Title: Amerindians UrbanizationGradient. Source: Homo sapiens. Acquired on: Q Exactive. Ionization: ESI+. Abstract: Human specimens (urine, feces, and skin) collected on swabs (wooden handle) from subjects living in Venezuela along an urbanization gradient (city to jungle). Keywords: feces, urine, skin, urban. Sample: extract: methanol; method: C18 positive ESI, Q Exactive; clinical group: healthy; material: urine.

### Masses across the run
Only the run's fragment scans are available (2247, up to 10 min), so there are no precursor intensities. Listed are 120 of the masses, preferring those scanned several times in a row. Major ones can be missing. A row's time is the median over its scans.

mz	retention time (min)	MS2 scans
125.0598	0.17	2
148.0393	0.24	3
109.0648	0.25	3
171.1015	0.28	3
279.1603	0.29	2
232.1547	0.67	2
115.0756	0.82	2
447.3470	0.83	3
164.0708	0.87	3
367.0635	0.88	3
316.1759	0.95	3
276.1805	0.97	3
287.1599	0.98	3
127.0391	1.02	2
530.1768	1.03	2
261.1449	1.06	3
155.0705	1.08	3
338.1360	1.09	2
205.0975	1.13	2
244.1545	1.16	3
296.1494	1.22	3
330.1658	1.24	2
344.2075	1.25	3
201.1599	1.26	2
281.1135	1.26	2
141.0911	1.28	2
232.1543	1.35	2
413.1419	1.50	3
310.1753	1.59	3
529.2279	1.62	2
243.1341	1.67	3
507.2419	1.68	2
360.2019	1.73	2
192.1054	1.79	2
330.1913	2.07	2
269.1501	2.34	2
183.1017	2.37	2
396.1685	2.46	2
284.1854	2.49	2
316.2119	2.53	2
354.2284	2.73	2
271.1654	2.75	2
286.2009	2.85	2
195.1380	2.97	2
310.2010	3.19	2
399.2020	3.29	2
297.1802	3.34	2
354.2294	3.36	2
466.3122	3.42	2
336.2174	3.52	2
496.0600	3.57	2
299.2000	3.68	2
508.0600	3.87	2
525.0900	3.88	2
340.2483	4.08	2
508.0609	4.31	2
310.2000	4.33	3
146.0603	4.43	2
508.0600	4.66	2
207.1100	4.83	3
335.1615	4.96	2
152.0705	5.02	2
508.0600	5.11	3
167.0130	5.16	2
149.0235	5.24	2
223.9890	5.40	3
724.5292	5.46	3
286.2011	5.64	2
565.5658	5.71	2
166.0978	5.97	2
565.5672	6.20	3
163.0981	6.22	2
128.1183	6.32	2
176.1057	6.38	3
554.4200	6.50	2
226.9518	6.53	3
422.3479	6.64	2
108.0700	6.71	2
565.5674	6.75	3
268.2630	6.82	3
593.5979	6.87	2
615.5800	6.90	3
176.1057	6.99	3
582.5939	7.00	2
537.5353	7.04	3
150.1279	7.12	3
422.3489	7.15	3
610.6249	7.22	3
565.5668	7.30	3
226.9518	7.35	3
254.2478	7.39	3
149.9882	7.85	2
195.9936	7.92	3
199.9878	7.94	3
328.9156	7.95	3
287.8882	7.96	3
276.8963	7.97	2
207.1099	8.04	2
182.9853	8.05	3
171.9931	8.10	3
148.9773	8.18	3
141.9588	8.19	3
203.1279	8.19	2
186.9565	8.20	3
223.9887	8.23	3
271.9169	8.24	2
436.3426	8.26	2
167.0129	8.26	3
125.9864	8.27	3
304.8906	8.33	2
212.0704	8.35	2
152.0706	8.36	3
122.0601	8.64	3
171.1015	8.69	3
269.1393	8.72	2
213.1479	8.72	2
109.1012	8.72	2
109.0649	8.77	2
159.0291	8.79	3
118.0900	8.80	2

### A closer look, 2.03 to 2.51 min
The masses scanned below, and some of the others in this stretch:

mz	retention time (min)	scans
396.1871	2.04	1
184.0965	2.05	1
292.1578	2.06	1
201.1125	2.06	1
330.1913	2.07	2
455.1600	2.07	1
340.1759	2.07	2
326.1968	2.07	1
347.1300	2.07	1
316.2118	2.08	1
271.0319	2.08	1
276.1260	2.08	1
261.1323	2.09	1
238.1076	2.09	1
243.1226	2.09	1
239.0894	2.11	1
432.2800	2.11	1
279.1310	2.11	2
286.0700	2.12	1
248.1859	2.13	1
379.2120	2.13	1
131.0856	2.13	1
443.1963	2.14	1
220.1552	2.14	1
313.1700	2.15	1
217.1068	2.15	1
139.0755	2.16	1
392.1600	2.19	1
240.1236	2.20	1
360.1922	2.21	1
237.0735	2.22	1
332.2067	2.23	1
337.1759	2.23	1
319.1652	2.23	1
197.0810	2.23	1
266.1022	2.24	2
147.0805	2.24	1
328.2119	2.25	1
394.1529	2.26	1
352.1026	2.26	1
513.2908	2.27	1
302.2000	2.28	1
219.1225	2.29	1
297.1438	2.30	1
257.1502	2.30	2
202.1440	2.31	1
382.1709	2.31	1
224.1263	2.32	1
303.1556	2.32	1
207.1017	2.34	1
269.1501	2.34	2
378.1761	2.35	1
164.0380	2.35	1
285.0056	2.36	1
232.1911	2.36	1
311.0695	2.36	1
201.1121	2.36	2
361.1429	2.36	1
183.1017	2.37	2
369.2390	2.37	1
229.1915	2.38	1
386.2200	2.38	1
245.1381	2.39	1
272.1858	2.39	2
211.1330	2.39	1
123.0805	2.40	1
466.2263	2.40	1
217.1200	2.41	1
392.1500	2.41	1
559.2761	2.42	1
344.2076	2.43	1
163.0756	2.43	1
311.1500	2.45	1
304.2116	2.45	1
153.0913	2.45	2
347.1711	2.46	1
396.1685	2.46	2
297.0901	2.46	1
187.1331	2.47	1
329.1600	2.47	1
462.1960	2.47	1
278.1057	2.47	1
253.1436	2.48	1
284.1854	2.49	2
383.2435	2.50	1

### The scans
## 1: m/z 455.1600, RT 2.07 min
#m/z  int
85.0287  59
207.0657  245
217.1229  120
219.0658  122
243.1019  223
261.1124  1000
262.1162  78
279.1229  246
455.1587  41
Fragments with one fitting formula: 85.0287 C4H5O2+. Tentative formulas, best first: C27H23N2O5+, score 0.44; C19H27N4O7S+, score 0.24.

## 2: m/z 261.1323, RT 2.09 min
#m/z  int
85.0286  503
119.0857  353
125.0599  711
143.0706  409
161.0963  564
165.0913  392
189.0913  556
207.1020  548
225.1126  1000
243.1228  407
C12H21O6+; most likely C12H20O6 as [M+H]+. No structure assigned. Confidence 0.98.
Peaks:
- 243.1228 C12H19O5+ loss of H2O
- 225.1126 C12H17O4+ loss of 2 H2O
- 207.1020 C12H15O3+ loss of 3 H2O
- 189.0913 C12H13O2+
- 165.0913 C10H13O2+
- 161.0963 C11H13O+
- 143.0706 C7H11O3+
- 125.0599 C7H9O2+
- 119.0857 C9H11+
- 85.0286 C4H5O2+

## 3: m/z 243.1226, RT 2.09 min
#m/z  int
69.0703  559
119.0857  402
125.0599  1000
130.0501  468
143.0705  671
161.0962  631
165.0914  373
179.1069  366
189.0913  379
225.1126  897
Comes out with scan 2, and the two masses fit one molecule, C12H20O6, as [M+H]+ there and [M+H-H2O]+ here. So this ion is probably C12H19O5+.
Peaks:
- 225.1126 C12H17O4+ loss of H2O
- 189.0913 C12H13O2+ loss of 3 H2O
- 179.1069 C11H15O2+ loss of CH2O2 + H2O
- 165.0914 C10H13O2+ loss of C2H6O3
- 161.0962 C11H13O+
- 143.0705 C7H11O3+
- 125.0599 C7H9O2+
- 119.0857 C9H11+
- 69.0703 C5H9+

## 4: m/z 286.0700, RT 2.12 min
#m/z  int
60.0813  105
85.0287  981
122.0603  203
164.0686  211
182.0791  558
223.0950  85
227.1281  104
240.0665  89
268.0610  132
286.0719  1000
Fragments with one fitting formula: 122.0603 C7H8NO+, 85.0287 C4H5O2+, 60.0813 C3H10N+. Possible markers: 85.0287 (the acylcarnitine marker). Tentative formulas, best first: C8H17NO8P+, score 0.21; C13H13NNaO5+, score 0.10.

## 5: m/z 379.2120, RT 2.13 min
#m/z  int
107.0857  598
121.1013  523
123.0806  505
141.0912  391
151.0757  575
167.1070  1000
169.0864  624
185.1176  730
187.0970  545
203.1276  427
Fragments with one fitting formula: 141.0912 C8H13O2+, 123.0806 C8H11O+, 121.1013 C9H13+, 107.0857 C8H11+.

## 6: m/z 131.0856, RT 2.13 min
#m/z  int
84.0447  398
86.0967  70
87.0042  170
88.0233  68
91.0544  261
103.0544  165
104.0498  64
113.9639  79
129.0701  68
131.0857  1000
Precursor loses C2H4 to 103.0544. Fragments with one fitting formula: 129.0701 C10H9+, 103.0544 C8H7+, 91.0544 C7H7+. Possible markers: 91.0544 (benzyl or tropylium).

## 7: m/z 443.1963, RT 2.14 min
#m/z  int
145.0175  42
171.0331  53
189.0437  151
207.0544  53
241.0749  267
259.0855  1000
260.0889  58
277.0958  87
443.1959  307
Tentative formulas, best first: C19H31N4O6S+, score 0.21.

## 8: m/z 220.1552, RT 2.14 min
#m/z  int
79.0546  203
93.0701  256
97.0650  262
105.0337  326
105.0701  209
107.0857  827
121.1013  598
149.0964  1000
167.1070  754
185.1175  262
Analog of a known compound (NC(CCCCCC(=O)O)CCCCC(=O)O); mass difference -26.0157, -C2H2. That gives C10H21NO4 ([M+H]+). Treat the relationship as a lead only.
Peaks:
- 185.1175 C10H17O3+ loss of H2O + NH3
- 167.1070 C10H15O2+ loss of 2 H2O + NH3
- 149.0964 C10H13O+
- 121.1013 C9H13+
- 107.0857 C8H11+
- 105.0701 C8H9+
- 97.0650 C6H9O+
- 93.0701 C7H9+
- 79.0546 C6H7+

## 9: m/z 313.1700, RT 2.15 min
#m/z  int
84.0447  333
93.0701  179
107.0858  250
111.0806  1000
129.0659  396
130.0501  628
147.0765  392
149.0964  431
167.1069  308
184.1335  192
Fragments with one fitting formula: 149.0964 C10H13O+, 147.0765 C5H11N2O3+, 129.0659 C5H9N2O2+, 111.0806 C7H11O+, 107.0858 C8H11+, 93.0701 C7H9+, 84.0447 C4H6NO+. Possible markers: 84.0447 (glutamate or glutamine fragment).

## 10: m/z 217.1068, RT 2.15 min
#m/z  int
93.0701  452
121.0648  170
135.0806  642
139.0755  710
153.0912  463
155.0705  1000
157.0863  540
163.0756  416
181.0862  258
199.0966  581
C10H17O5+; most likely C10H16O5 as [M+H]+. No structure assigned. Confidence 0.94.
Peaks:
- 199.0966 C10H15O4+ loss of H2O
- 181.0862 C10H13O3+ loss of 2 H2O
- 163.0756 C10H11O2+ loss of 3 H2O
- 157.0863 C8H13O3+ loss of C2H4O2
- 155.0705 C8H11O3+ loss of C2H6O2
- 153.0912 C9H13O2+ loss of CH2O2 + H2O
- 139.0755 C8H11O2+ loss of C2H6O3
- 135.0806 C9H11O+
- 121.0648 C8H9O+
- 93.0701 C7H9+

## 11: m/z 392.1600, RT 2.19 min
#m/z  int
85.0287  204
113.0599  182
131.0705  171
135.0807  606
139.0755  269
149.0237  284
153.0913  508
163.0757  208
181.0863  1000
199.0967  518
Fragments with one fitting formula: 135.0807 C9H11O+, 131.0705 C6H11O3+, 113.0599 C6H9O2+, 85.0287 C4H5O2+. Tentative formulas, best first: C22H22N3O4+, score 0.09.

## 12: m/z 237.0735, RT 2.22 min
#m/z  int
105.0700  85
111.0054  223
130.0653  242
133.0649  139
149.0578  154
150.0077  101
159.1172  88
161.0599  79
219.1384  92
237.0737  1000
Best ion formula, uncertain: C10H14NaO5+. Confidence 0.55.
Peaks:
- 237.0737 C10H14NaO5+ (precursor)
- 161.0599 C10H9O2+
- 149.0578 C7H10NaO2+ loss of C3H4O3
- 133.0649 C9H9O+
- 111.0054 C3H4NaO3+
- 105.0700 C8H9+

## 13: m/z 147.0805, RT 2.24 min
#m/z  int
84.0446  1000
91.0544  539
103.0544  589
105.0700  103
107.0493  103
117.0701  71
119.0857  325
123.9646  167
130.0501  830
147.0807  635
Ion formula C10H11O+; adduct and structure open.

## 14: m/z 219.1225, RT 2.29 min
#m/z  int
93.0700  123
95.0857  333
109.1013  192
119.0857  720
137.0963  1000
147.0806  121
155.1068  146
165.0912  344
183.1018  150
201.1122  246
[M+H]+ of C10H18O5; a weak lead is 4-hydroxydecanedioic acid, O=C(O)CCCCCC(O)CCC(=O)O or something close to it. Confidence 0.69. Class: Hydroxy acids and derivatives.
Peaks:
- 201.1122 C10H17O4+ loss of H2O
- 183.1018 C10H15O3+ loss of 2 H2O
- 165.0912 C10H13O2+ loss of 3 H2O
- 155.1068 C9H15O2+ loss of CH2O2 + H2O
- 147.0806 C10H11O+
- 137.0963 C9H13O+
- 119.0857 C9H11+
- 109.1013 C8H13+
- 95.0857 C7H11+
- 93.0700 C7H9+

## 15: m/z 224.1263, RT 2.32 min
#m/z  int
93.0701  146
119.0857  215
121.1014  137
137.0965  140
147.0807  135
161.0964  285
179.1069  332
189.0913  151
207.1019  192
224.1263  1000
Ion formula C10H19NNaO3+; adduct and structure open. Another ion of the same compound would help confirm this. Confidence 0.98.
Peaks:
- 224.1263 C10H19NNaO3+ (precursor)
- 147.0807 C10H11O+
- 137.0965 C9H13O+
- 121.1014 C9H13+
- 119.0857 C9H11+
- 93.0701 C7H9+

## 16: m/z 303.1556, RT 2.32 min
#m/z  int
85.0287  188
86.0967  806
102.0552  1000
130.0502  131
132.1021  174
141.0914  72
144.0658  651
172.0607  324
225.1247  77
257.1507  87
C13H23N2O6+; most likely C13H22N2O6 as [M+H]+. No structure assigned. Confidence 0.88. Class: Carboxylic acids and derivatives.
Peaks:
- 257.1507 C12H21N2O4+ loss of CH2O2
- 225.1247 C11H17N2O3+ loss of C2H6O3
- 172.0607 C7H10NO4+
- 144.0658 C6H10NO3+
- 141.0914 C8H13O2+
- 132.1021 C6H14NO2+
- 130.0502 C5H8NO3+
- 102.0552 C4H8NO2+
- 86.0967 C5H12N+
- 85.0287 C4H5O2+

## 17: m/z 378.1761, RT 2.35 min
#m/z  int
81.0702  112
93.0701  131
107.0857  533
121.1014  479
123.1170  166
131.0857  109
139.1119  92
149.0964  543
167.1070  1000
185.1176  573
C16H28NO9+; most likely C16H24O9 as [M+NH4]+. No structure assigned. Confidence 0.99.
Peaks:
- 185.1176 C10H17O3+
- 167.1070 C10H15O2+
- 149.0964 C10H13O+
- 139.1119 C9H15O+
- 131.0857 C10H11+
- 123.1170 C9H15+
- 121.1014 C9H13+
- 107.0857 C8H11+
- 93.0701 C7H9+
- 81.0702 C6H9+

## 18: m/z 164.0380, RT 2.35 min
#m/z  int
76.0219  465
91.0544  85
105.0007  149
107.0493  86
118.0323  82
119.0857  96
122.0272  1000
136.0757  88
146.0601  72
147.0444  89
[M+H]+ of C5H9NO3S; a weak lead is N-acetyl-l-cysteine, CC(=O)NC(CS)C(=O)O or something close to it. Confidence 0.68. Class: Carboxylic acids and derivatives.
Peaks:
- 122.0272 C3H8NO2S+ loss of C2H2O
- 118.0323 C4H8NOS+ loss of CH2O2
- 105.0007 C3H5O2S+ loss of C2H5NO
- 76.0219 C2H6NS+ loss of C3H4O3
Structure candidates for C5H9NO3S [M+H]+, most likely first:
- N-acetyl-l-cysteine, CC(=O)NC(CS)C(=O)O: 0.29
- other: 0.71

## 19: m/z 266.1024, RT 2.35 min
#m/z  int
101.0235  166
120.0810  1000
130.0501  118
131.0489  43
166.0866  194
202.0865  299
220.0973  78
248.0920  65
Likely N-succinyl-phenylalanine, O=C(O)CCC(=O)NC(Cc1ccccc1)C(=O)O (C13H15NO5, [M+H]+). Confidence 0.74. Class: Carboxylic acids and derivatives.
Peaks:
- 248.0920 C13H14NO4+ loss of H2O
- 220.0973 C12H14NO3+ loss of CH2O2
- 202.0865 C12H12NO2+ loss of CH2O2 + H2O
- 166.0866 C9H12NO2+ from *NC(Cc1ccccc1)C(=O)O
- 131.0489 C9H7O+
- 130.0501 C5H8NO3+
- 120.0810 C8H10N+ phenylalanine immonium
- 101.0235 C4H5O3+ from *C(=O)CCC(=O)O
Structure candidates for C13H15NO5 [M+H]+, most likely first:
- N-succinyl-phenylalanine, O=C(O)CCC(=O)NC(Cc1ccccc1)C(=O)O: 0.74
- other: 0.26

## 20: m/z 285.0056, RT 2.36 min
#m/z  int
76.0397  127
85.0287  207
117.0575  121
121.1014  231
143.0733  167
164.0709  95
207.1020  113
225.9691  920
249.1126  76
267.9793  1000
Precursor loses NH3 to 267.9793. Fragments with one fitting formula: 85.0287 C4H5O2+, 76.0397 C2H6NO2+.

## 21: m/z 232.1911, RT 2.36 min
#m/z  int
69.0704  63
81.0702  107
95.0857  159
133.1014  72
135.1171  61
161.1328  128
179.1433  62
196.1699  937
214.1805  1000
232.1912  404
Ion formula C12H26NO3+; adduct and structure open. Confidence 0.99.
Peaks:
- 232.1912 C12H26NO3+ (precursor)
- 214.1805 C12H24NO2+ loss of H2O
- 196.1699 C12H22NO+ loss of 2 H2O
- 179.1433 C12H19O+ loss of 2 H2O + NH3
- 161.1328 C12H17+
- 135.1171 C10H15+
- 133.1014 C10H13+
- 95.0857 C7H11+
- 81.0702 C6H9+
- 69.0704 C5H9+

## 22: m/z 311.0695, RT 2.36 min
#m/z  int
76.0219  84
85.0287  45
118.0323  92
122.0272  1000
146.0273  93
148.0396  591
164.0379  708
C13H15N2O5S+; most likely C13H14N2O5S as [M+H]+. No structure assigned. Confidence 0.98. Class: Carboxylic acids and derivatives.
Peaks:
- 164.0379 C5H10NO3S+
- 148.0396 C8H6NO2+
- 146.0273 C5H8NO2S+
- 122.0272 C3H8NO2S+
- 118.0323 C4H8NOS+
- 85.0287 C4H5O2+
- 76.0219 C2H6NS+

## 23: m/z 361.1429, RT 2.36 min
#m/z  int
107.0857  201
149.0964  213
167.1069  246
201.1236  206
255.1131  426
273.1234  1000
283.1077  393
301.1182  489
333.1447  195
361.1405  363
C15H25N2O6S+; most likely C15H21NO6S as [M+NH4]+. No structure assigned. This scan alone may not settle the call. Confidence 0.90.
Peaks:
- 361.1405 C15H25N2O6S+ (precursor)
- 273.1234 C15H17N2O3+
- 255.1131 C15H15N2O2+
- 201.1236 C9H17N2O3+
- 167.1069 C10H15O2+
- 149.0964 C10H13O+
- 107.0857 C8H11+

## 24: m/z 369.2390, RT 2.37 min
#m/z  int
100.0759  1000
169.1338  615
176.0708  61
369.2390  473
Best ion formula, uncertain: C19H33N2O5+. Confidence 0.90.
Peaks:
- 369.2390 C19H33N2O5+ (precursor)
- 176.0708 C10H10NO2+
- 169.1338 C9H17N2O+
- 100.0759 C5H10NO+

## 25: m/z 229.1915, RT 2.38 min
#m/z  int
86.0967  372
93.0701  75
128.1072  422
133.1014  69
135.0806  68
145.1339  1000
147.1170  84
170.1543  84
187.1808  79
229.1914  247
C12H25N2O2+; most likely C12H24N2O2 as [M+H]+. No structure assigned. Confidence 0.97. Class: Carboximidic acids and derivatives.
Peaks:
- 229.1914 C12H25N2O2+ (precursor)
- 187.1808 C10H23N2O+ loss of C2H2O
- 170.1543 C10H20NO+ loss of C2H5NO
- 147.1170 C11H15+
- 145.1339 C7H17N2O+ loss of C5H8O
- 133.1014 C10H13+
- 128.1072 C7H14NO+
- 93.0701 C7H9+
- 86.0967 C5H12N+
Structure candidates for C12H24N2O2 [M+H]+, most likely first:
- CCCCC(=O)NCCCCCNC(C)=O (in silico): 0.09
- CC(=O)NCCCCCNC(=O)CC(C)C (in silico): 0.06
- other: 0.85

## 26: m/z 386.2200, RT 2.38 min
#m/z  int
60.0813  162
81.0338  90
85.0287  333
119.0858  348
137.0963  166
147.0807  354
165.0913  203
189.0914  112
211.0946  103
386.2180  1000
C19H32NO7+; most likely C19H31NO7 as [M+H]+. No structure assigned. Confidence 0.91. Class: Fatty Acyls.
Peaks:
- 386.2180 C19H32NO7+ (precursor)
- 189.0914 C12H13O2+
- 165.0913 C10H13O2+
- 147.0807 C10H11O+
- 137.0963 C9H13O+
- 119.0858 C9H11+
- 85.0287 C4H5O2+
- 81.0338 C5H5O+
- 60.0813 C3H10N+

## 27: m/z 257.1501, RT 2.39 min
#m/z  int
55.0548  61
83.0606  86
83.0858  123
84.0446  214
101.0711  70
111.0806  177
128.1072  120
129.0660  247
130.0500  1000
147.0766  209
C12H21N2O4+; most likely C12H20N2O4 as [M+H]+. No structure assigned. Confidence 0.74. Class: Carboxylic acids and derivatives.
Peaks:
- 147.0766 C5H11N2O3+
- 130.0500 C5H8NO3+
- 129.0660 C5H9N2O2+
- 128.1072 C7H14NO+
- 111.0806 C7H11O+
- 101.0711 C4H9N2O+
- 84.0446 C4H6NO+
- 83.0858 C6H11+
- 83.0606 C4H7N2+
- 55.0548 C4H7+
Structure candidates for C12H20N2O4 [M+H]+, most likely first:
- N(2)-[(2E)-3-methylhex-2-enoyl]-glutamine, CCCC(C)=CC(=O)NC(CCC(N)=O)C(=O)O: 0.17
- 5-amino-2-(hept-2-enoylamino)-5-oxopentanoic acid, CCCCC=CC(=O)NC(CCC(N)=O)C(=O)O (in silico): 0.06
- other: 0.77

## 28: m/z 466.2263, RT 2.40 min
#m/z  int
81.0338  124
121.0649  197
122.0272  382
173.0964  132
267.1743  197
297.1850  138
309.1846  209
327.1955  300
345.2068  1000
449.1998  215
Ion formula C24H36NO6S+; adduct and structure open. Confidence 0.93. Class: Steroids and steroid derivatives.
Peaks:
- 449.1998 C24H33O6S+ loss of NH3
- 345.2068 C21H29O4+
- 327.1955 C21H27O3+
- 309.1846 C21H25O2+
- 297.1850 C20H25O2+
- 267.1743 C19H23O+
- 173.0964 C12H13O+
- 122.0272 C3H8NO2S+
- 121.0649 C8H9O+
- 81.0338 C5H5O+

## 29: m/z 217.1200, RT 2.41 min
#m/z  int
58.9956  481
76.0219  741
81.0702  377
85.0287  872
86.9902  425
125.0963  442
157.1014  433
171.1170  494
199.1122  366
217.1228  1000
Ion formula C14H17O2+; adduct and structure open. Confidence 0.91.
Peaks:
- 217.1228 C14H17O2+ (precursor)
- 199.1122 C14H15O+ loss of H2O
- 171.1170 C13H15+ loss of CH2O2
- 157.1014 C12H13+ loss of C2H4O2
- 125.0963 C8H13O+ loss of C6H4O
- 85.0287 C4H5O2+
- 81.0702 C6H9+

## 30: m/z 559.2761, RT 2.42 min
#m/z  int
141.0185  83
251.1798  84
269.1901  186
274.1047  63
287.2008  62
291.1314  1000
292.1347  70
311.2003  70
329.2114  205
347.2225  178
Best ion formula, uncertain: C27H43O12+. This scan alone may not settle the call. Much of the strong signal is not assigned to this ion.

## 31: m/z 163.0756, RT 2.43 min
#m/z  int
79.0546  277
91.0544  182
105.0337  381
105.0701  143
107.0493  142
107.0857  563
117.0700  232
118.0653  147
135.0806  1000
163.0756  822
Ion formula C10H11O2+; adduct and structure open. Confidence 1.00.
Peaks:
- 163.0756 C10H11O2+ (precursor)
- 135.0806 C9H11O+ loss of CO
- 117.0700 C9H9+ loss of CH2O2
- 107.0857 C8H11+ loss of C2O2
- 107.0493 C7H7O+ loss of C3H4O
- 105.0701 C8H9+ loss of C2H2O2
- 105.0337 C7H5O+ loss of C3H6O
- 91.0544 C7H7+ loss of C3H4O2
- 79.0546 C6H7+ loss of C4H4O2

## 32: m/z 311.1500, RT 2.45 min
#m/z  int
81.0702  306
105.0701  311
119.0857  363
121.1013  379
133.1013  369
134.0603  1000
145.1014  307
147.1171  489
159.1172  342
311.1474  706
Fragments with one fitting formula: 159.1172 C12H15+, 147.1171 C11H15+, 145.1014 C11H13+, 133.1013 C10H13+, 121.1013 C9H13+, 119.0857 C9H11+, 105.0701 C8H9+, 81.0702 C6H9+. Tentative formulas, best first: C17H19N4O2+, score 0.20.

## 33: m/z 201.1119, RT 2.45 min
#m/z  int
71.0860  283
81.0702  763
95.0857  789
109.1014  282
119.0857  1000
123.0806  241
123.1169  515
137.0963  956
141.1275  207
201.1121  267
Elutes with scan 14, and together they fit one molecule, C10H18O5, as [M+H]+ there and [M+H-H2O]+ here. That would make the ion C10H17O4+.
Peaks:
- 201.1121 C10H17O4+ (precursor)
- 137.0963 C9H13O+ loss of CH2O2 + H2O
- 123.1169 C9H15+ loss of CH2O4
- 123.0806 C8H11O+ loss of C2H6O3
- 119.0857 C9H11+
- 109.1014 C8H13+ loss of C2H4O4
- 95.0857 C7H11+
- 81.0702 C6H9+

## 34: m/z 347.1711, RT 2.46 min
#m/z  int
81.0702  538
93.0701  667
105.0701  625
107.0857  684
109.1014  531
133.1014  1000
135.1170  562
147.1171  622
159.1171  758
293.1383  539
Ion formula C16H27O8+; adduct and structure open. Confidence 0.93.
Peaks:
- 293.1383 C16H21O5+ loss of 3 H2O
- 159.1171 C12H15+
- 147.1171 C11H15+
- 135.1170 C10H15+
- 133.1014 C10H13+
- 109.1014 C8H13+
- 107.0857 C8H11+
- 105.0701 C8H9+
- 93.0701 C7H9+
- 81.0702 C6H9+

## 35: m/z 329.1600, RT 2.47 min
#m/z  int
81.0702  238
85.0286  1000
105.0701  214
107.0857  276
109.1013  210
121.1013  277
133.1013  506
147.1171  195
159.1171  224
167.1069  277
Ion formula C16H25O7+; adduct and structure open. Confidence 0.98.
Peaks:
- 167.1069 C10H15O2+
- 159.1171 C12H15+
- 147.1171 C11H15+
- 133.1013 C10H13+
- 121.1013 C9H13+
- 109.1013 C8H13+
- 107.0857 C8H11+
- 105.0701 C8H9+
- 85.0286 C4H5O2+
- 81.0702 C6H9+

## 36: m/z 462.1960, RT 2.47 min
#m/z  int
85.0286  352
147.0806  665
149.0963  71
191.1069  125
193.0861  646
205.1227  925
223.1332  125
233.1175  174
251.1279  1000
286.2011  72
C20H32NO11+; most likely C20H28O11 as [M+NH4]+. No structure assigned. Confidence 0.89.
Peaks:
- 286.2011 C15H28NO4+
- 251.1279 C14H19O4+
- 233.1175 C14H17O3+
- 223.1332 C13H19O3+
- 205.1227 C13H17O2+
- 193.0861 C11H13O3+
- 191.1069 C12H15O2+
- 149.0963 C10H13O+
- 147.0806 C10H11O+
- 85.0286 C4H5O2+

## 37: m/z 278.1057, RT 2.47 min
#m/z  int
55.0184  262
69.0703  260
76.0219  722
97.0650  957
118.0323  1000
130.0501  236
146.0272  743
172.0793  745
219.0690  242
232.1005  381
C11H20NO5S+; most likely C11H19NO5S as [M+H]+. No structure assigned. Confidence 1.00. Class: Carboxylic acids and derivatives.
Peaks:
- 232.1005 C10H18NO3S+ loss of CH2O2
- 219.0690 C9H15O4S+ loss of C2H5NO
- 172.0793 C8H14NOS+
- 146.0272 C5H8NO2S+
- 130.0501 C5H8NO3+
- 118.0323 C4H8NOS+
- 97.0650 C6H9O+
- 76.0219 C2H6NS+
- 69.0703 C5H9+
- 55.0184 C3H3O+
Structure candidates for C11H19NO5S [M+H]+, most likely first:
- 6-(2-acetamido-2-carboxyethyl)sulfanylhexanoic acid, CC(=O)NC(CSCCCCCC(=O)O)C(=O)O: 0.12
- CCCC(CC(=O)O)SCC(NC(C)=O)C(=O)O (in silico): 0.12
- other: 0.76

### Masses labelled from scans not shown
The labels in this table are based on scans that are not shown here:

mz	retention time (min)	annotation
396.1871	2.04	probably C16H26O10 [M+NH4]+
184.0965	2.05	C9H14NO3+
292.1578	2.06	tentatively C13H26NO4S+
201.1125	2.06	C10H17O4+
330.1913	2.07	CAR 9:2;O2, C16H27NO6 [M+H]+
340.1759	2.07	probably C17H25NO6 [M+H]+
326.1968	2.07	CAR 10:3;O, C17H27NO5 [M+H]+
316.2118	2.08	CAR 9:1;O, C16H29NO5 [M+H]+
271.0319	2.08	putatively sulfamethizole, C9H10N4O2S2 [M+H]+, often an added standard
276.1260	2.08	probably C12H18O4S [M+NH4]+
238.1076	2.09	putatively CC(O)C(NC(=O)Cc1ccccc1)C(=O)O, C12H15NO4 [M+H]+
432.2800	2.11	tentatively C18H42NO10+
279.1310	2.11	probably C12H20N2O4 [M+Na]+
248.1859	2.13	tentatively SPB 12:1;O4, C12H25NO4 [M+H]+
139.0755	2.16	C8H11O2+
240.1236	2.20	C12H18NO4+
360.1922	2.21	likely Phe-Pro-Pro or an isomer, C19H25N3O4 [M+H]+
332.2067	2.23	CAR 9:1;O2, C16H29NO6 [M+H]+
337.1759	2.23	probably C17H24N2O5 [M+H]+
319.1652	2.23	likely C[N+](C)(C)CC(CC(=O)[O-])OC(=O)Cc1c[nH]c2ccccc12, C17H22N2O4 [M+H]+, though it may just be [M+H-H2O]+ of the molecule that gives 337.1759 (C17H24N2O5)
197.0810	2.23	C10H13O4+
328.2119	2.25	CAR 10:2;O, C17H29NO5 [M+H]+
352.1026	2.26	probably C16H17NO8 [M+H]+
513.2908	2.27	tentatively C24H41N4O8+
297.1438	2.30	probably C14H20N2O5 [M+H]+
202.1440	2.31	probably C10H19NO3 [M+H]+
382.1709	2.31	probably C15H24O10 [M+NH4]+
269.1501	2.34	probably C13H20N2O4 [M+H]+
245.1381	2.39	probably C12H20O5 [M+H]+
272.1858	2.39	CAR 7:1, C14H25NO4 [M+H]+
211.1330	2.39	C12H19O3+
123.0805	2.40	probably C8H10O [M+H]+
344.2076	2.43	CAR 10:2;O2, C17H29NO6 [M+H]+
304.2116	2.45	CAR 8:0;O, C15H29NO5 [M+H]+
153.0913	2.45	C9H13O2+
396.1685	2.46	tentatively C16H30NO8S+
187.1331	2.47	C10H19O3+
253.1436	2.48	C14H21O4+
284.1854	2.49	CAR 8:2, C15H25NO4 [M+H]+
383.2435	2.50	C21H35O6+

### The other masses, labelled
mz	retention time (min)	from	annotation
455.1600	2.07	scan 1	unknown
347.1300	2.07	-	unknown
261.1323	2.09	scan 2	probably C12H20O6 [M+H]+
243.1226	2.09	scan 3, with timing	probably [M+H-H2O]+ of the molecule that gives 261.1323 (C12H20O6)
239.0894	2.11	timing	probably [M+Na]+ of the molecule that gives 217.1068 (C10H16O5)
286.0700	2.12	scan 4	unknown
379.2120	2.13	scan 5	unknown
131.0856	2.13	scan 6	unknown
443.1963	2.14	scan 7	unknown
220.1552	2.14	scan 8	probably C10H21NO4 [M+H]+
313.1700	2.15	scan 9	unknown
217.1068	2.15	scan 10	probably C10H16O5 [M+H]+
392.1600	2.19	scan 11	unknown
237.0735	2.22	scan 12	tentatively C10H14NaO5+
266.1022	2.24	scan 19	likely N-succinyl-phenylalanine, C13H15NO5 [M+H]+
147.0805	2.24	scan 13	probably C10H11O+
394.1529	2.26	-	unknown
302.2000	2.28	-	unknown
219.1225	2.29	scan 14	tentatively 4-hydroxydecanedioic acid or an isomer, C10H18O5 [M+H]+
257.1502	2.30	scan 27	probably C12H20N2O4 [M+H]+
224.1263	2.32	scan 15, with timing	probably [M+Na]+ of the molecule that gives 202.1440 (C10H19NO3)
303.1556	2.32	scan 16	probably C13H22N2O6 [M+H]+
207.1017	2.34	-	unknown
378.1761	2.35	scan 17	probably C16H24O9 [M+NH4]+
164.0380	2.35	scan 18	tentatively N-acetyl-l-cysteine or an isomer, C5H9NO3S [M+H]+
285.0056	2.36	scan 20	unknown
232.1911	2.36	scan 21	C12H26NO3+
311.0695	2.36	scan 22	probably C13H14N2O5S [M+H]+
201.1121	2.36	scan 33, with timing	probably [M+H-H2O]+ of the molecule that gives 219.1225 (tentatively 4-hydroxydecanedioic acid or an isomer)
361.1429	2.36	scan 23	probably C15H21NO6S [M+NH4]+
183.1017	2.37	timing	probably [M+H-2H2O]+ of the molecule that gives 219.1225 (tentatively 4-hydroxydecanedioic acid or an isomer)
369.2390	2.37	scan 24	tentatively C19H33N2O5+
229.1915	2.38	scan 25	probably C12H24N2O2 [M+H]+
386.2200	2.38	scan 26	probably C19H31NO7 [M+H]+
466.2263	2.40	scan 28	C24H36NO6S+
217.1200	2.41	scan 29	C14H17O2+
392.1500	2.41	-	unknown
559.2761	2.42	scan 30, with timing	tentatively C27H43O12+ (the spectrum may be mixed), though it may just be [2M+Na]+ of the molecule that gives 269.1501 (C13H20N2O4)
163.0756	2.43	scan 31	C10H11O2+
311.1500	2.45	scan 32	unknown
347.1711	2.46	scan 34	C16H27O8+
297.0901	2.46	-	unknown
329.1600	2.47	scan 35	C16H25O7+
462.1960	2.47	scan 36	probably C20H28O11 [M+NH4]+
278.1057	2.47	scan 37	probably C11H19NO5S [M+H]+

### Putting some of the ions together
- At 2.09 min, 2 masses probably come from one molecule, C12H20O6: 261.1323 [M+H]+ and 243.1226 [M+H-H2O]+.
- At 2.15 min, 2 masses probably come from one molecule, C10H16O5: 217.1068 [M+H]+ and 239.0894 [M+Na]+.
- At 2.29 min, 3 masses probably come from one molecule, tentatively 4-hydroxydecanedioic acid or an isomer (C10H18O5): 219.1225 [M+H]+, 201.1121 [M+H-H2O]+ and 183.1017 [M+H-2H2O]+.
- At 2.31 min, 2 masses probably come from one molecule, C10H19NO3: 202.1440 [M+H]+ and 224.1263 [M+Na]+.